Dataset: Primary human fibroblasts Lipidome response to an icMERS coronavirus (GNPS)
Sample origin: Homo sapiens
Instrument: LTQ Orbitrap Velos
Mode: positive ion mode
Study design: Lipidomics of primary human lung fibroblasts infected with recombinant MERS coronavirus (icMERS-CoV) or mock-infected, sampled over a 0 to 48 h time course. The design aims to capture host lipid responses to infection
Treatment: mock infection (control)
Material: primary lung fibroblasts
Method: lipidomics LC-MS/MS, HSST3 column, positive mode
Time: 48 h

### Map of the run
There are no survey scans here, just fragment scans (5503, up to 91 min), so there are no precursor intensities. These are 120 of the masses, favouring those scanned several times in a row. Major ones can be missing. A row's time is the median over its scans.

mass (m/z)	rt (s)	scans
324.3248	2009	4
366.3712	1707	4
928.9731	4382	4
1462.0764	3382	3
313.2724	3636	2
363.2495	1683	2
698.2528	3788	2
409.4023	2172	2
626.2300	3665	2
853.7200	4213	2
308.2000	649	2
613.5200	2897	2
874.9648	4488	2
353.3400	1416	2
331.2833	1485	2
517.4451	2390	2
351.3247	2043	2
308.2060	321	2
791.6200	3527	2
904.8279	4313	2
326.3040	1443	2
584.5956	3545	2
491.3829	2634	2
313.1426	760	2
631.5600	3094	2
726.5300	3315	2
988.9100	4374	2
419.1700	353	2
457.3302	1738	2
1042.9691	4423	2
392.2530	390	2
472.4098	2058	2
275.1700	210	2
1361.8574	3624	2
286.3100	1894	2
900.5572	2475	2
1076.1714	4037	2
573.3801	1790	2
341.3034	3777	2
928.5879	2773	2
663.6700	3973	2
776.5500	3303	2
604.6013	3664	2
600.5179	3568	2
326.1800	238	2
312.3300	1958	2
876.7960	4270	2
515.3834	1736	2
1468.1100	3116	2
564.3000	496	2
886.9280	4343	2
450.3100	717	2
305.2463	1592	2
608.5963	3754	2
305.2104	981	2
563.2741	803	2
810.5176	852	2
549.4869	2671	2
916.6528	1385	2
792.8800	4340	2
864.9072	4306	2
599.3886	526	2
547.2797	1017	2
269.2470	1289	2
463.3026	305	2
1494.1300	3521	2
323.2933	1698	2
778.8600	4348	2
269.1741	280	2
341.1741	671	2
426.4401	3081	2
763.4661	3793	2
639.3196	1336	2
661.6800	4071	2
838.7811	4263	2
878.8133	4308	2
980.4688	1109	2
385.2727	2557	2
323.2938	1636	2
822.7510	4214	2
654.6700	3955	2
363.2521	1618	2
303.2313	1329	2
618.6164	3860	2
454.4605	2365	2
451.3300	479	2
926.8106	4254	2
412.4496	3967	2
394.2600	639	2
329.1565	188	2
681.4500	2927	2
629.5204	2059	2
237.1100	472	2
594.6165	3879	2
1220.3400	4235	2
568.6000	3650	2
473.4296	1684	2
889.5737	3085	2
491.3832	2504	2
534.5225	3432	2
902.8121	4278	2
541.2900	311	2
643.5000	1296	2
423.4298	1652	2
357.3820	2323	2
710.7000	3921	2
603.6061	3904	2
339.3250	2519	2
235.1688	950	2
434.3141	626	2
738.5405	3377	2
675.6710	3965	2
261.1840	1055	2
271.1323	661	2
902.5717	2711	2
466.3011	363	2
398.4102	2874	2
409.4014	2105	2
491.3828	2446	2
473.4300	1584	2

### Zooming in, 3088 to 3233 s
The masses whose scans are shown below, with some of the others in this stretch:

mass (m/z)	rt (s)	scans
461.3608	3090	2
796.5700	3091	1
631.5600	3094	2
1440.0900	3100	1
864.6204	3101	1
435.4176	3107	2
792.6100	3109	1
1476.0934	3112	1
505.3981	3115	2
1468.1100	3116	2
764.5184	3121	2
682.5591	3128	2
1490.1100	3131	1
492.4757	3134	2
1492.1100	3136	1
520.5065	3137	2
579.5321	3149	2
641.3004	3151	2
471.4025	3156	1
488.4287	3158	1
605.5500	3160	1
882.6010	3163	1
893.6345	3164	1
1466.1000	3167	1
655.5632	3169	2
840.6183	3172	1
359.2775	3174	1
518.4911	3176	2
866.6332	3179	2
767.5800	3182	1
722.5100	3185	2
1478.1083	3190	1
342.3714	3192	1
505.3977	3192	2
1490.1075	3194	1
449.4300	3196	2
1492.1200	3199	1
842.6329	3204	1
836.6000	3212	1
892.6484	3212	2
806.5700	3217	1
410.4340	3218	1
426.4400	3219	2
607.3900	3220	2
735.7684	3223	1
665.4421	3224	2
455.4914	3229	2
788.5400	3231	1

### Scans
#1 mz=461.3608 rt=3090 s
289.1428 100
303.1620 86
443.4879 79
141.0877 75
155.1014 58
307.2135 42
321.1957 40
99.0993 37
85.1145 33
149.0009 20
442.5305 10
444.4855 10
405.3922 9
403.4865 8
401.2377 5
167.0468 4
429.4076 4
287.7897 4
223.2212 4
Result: Ion formula C29H49O4+; adduct and structure open. A better scan would help confirm this. Some main peaks are unassigned, so the spectrum may be mixed.

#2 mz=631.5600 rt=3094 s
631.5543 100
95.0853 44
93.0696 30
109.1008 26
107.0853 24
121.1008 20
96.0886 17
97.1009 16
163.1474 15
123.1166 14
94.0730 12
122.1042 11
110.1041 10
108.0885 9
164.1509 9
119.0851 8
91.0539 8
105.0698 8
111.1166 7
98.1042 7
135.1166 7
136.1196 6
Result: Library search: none. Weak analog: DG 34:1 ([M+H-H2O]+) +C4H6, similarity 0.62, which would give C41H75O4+. Candidate ion formulas, none certain: C36H75N2O6+ 0.81. Assuming C36H75N2O6+: assigned ions: 163.1474 C12H19+, 135.1166 C10H15+, 123.1166 C9H15+, 121.1008 C9H13+, 119.0851 C9H11+, 111.1166 C8H15+, 109.1008 C8H13+, 107.0853 C8H11+, 105.0698 C8H9+, 97.1009 C7H13+, 95.0853 C7H11+, 93.0696 C7H9+, 91.0539 C7H7+.

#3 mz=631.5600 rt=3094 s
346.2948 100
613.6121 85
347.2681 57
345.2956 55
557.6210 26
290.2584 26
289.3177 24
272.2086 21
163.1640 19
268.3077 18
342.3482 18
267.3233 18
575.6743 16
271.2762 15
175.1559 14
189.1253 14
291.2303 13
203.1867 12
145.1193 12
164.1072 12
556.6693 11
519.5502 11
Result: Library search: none. No confident formula. Low-mass fragments fit 164.1072 C10H14NO+.

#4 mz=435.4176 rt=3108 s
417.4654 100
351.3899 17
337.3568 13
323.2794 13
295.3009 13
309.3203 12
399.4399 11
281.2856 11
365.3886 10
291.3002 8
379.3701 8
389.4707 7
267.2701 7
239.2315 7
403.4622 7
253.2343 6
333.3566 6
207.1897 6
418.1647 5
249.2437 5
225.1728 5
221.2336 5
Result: Ion formula C29H55O2+; adduct and structure open. A better scan would help confirm this. Some main peaks are unassigned, so the spectrum may be mixed.

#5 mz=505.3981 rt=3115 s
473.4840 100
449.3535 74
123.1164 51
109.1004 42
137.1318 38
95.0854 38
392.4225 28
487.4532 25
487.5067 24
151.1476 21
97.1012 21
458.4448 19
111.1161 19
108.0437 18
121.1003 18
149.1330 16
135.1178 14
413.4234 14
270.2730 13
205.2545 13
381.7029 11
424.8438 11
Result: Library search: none. No confident formula. Low-mass fragments fit 151.1476 C11H19+, 149.1330 C11H17+, 137.1318 C10H17+, 123.1164 C9H15+, 121.1003 C9H13+, 111.1161 C8H15+, 109.1004 C8H13+, 97.1012 C7H13+, 95.0854 C7H11+.

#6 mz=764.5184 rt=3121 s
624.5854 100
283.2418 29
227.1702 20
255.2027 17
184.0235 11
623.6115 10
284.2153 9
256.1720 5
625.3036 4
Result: Ion formula probably C43H75NO8P+. Some main peaks are unassigned, so the spectrum may be mixed.

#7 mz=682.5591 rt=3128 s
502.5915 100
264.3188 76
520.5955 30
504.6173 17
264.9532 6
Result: Ion formula C40H76NO7+; adduct and structure open. A better scan would help confirm this. Some main peaks are unassigned, so the spectrum may be mixed.

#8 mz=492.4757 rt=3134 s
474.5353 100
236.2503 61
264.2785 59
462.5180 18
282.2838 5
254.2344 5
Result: Ion formula C32H62NO2+; adduct and structure open. A better scan would help confirm this.

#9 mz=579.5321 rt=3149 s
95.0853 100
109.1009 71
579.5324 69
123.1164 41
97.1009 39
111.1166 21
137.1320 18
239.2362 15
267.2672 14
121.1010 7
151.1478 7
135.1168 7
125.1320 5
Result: Ion formula probably C37H71O4+.
Fragment ions: 579.5324 precursor; 267.2672 C18H35O+; 239.2362 C16H31O+; 151.1478 C11H19+; 137.1320 C10H17+; 135.1168 C10H15+; 125.1320 C9H17+; 123.1164 C9H15+; 121.1010 C9H13+; 111.1166 C8H15+; 109.1009 C8H13+; 97.1009 C7H13+; 95.0853 C7H11+

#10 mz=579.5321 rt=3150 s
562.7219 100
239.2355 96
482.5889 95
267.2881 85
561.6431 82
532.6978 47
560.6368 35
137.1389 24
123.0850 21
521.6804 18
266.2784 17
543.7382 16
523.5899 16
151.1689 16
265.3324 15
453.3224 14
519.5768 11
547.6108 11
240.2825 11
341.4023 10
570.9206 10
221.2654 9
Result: Ion formula C37H71O4+; adduct and structure open. A better scan would help confirm this.

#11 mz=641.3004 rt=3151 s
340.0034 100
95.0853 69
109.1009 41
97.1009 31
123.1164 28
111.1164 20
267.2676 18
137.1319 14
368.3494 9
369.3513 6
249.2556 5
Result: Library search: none. No confident formula. Low-mass fragments fit 137.1319 C10H17+, 123.1164 C9H15+, 111.1164 C8H15+, 109.1009 C8H13+, 97.1009 C7H13+, 95.0853 C7H11+.

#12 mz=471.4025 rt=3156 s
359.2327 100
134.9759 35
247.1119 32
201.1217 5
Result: Ion formula C28H55O5+; adduct and structure open. A better scan would help confirm this. Some main peaks are unassigned, so the spectrum may be mixed.

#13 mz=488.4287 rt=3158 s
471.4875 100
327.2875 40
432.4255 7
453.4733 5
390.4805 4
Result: Ion formula probably C28H58NO5+. Some main peaks are unassigned, so the spectrum may be mixed.

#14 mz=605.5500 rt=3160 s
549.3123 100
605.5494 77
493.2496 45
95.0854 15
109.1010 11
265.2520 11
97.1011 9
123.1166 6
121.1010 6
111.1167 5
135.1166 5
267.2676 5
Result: Ion formula probably C39H73O4+.

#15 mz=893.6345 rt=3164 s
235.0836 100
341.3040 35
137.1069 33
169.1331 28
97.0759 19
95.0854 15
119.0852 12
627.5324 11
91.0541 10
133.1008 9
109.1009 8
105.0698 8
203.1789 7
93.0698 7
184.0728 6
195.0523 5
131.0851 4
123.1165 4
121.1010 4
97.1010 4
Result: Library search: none. No confident formula. Low-mass fragments fit 137.1069 C8H13N2+, 133.1008 C10H13+, 119.0852 C9H11+, 109.1009 C8H13+, 105.0698 C8H9+, 97.0759 C5H9N2+, 95.0854 C7H11+, 93.0698 C7H9+, 91.0541 C7H7+.

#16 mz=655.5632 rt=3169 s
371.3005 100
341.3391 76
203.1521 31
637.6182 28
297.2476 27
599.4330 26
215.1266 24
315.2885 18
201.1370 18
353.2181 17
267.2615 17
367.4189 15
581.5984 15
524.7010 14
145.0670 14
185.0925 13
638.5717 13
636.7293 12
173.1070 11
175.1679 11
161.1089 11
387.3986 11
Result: Ion formula C43H75O4+; adduct and structure open. A better scan would help confirm this. Some main peaks are unassigned, so the spectrum may be mixed.

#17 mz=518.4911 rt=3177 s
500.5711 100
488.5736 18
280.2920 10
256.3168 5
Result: Ion formula C34H64NO2+; adduct and structure open. A better scan would help confirm this. Some main peaks are unassigned, so the spectrum may be mixed.

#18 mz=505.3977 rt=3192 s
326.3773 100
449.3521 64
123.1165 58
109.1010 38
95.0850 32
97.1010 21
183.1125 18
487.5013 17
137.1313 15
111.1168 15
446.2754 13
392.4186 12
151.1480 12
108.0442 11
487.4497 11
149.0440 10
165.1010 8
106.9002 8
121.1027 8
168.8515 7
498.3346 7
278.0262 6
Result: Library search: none. Candidate ion formulas, none certain: C30H53N2O4+ 0.66. Top candidate: [M+H]+ of C30H52N2O4. Assuming C30H53N2O4+: peaks explained: 326.3773 C22H48N+, 183.1125 C9H15N2O2+, 165.1010 C9H13N2O+, 151.1480 C11H19+, 137.1313 C10H17+, 123.1165 C9H15+, 111.1168 C8H15+, 109.1010 C8H13+, 108.0442 C6H6NO+, 97.1010 C7H13+, 95.0850 C7H11+.

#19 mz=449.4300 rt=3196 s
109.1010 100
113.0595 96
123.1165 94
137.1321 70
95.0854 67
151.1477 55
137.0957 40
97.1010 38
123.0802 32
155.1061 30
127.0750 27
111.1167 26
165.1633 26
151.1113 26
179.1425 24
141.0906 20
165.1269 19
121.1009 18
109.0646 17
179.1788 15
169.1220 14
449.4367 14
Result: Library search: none. No confident formula. Low-mass fragments fit 165.1633 C12H21+, 151.1477 C11H19+, 137.1321 C10H17+, 123.1165 C9H15+, 123.0802 C8H11O+, 121.1009 C9H13+, 111.1167 C8H15+, 109.1010 C8H13+, 109.0646 C7H9O+, 97.1010 C7H13+, 95.0854 C7H11+.

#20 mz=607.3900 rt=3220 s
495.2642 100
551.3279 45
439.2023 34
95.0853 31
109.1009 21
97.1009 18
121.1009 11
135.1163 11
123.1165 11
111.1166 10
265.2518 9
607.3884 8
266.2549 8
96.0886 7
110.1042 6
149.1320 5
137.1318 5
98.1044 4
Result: Ion C38H56O4P+, likely [M+H]+ of C38H55O4P; structure open. (p = 0.81).
Chance of each structure for C38H55O4P [M+H]+: CC(C)(C)c1ccc(OP(=O)(Oc2ccc(C(C)(C)C)cc2C(C)(C)C)Oc2ccc(C(C)(C)C)cc2C(C)(C)C)cc1 (in silico), p=15%; (2-tert-butylphenyl) bis(2,4-ditert-butylphenyl) phosphate, CC(C)(C)c1ccc(OP(=O)(Oc2ccccc2C(C)(C)C)Oc2ccc(C(C)(C)C)cc2C(C)(C)C)c(C(C)(C)C)c1, p=6%; something else, p=79%
Fragment ions: 607.3884 precursor; 551.3279 C34H48O4P+; 495.2642 C30H40O4P+; 439.2023 C26H32O4P+; 265.2518 C18H33O+; 149.1320 C11H17+; 137.1318 C10H17+; 135.1163 C10H15+; 123.1165 C9H15+; 121.1009 C9H13+; 111.1166 C8H15+; 109.1009 C8H13+; 97.1009 C7H13+; 95.0853 C7H11+

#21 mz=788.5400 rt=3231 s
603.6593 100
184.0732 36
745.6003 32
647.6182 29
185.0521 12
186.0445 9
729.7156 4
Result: Ion formula probably C42H79NO10P+. Some main peaks are unassigned, so the spectrum may be mixed.

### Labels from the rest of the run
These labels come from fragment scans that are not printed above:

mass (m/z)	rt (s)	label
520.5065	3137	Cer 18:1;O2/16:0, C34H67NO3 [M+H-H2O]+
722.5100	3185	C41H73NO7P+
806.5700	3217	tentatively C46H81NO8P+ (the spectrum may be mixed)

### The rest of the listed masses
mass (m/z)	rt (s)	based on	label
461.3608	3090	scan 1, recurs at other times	probably C29H49O4+ (the spectrum may be mixed) (perhaps background, or a peak's tail)
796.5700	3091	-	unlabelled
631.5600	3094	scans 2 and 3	unlabelled
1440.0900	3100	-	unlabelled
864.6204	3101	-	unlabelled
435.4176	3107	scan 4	probably C29H55O2+ (the spectrum may be mixed)
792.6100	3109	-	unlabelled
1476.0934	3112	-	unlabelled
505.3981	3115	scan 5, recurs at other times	unlabelled (perhaps background, or a peak's tail)
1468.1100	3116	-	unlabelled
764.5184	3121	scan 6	tentatively C43H75NO8P+ (the spectrum may be mixed)
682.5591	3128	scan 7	probably C40H76NO7+ (the spectrum may be mixed)
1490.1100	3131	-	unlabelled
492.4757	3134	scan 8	probably C32H62NO2+
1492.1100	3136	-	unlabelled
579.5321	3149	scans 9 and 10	tentatively C37H71O4+
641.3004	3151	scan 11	unlabelled
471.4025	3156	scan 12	probably C28H55O5+ (the spectrum may be mixed)
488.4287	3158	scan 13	tentatively C28H58NO5+ (the spectrum may be mixed)
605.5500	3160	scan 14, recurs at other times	tentatively C39H73O4+ (perhaps background, or a peak's tail)
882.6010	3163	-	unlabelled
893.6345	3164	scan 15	unlabelled
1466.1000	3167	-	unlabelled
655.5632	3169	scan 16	probably C43H75O4+ (the spectrum may be mixed)
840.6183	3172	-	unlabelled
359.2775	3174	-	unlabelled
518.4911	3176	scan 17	probably C34H64NO2+ (the spectrum may be mixed)
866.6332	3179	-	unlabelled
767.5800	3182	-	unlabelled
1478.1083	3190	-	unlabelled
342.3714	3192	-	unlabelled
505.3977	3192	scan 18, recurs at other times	unlabelled (perhaps background, or a peak's tail)
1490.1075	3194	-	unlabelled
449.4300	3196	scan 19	unlabelled
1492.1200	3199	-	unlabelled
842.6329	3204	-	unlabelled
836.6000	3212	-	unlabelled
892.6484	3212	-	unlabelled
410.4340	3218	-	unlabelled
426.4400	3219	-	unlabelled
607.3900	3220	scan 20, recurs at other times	probably C38H55O4P [M+H]+ (perhaps background, or a peak's tail)
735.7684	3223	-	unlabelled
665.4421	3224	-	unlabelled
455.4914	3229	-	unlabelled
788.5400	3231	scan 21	tentatively C42H79NO10P+ (the spectrum may be mixed)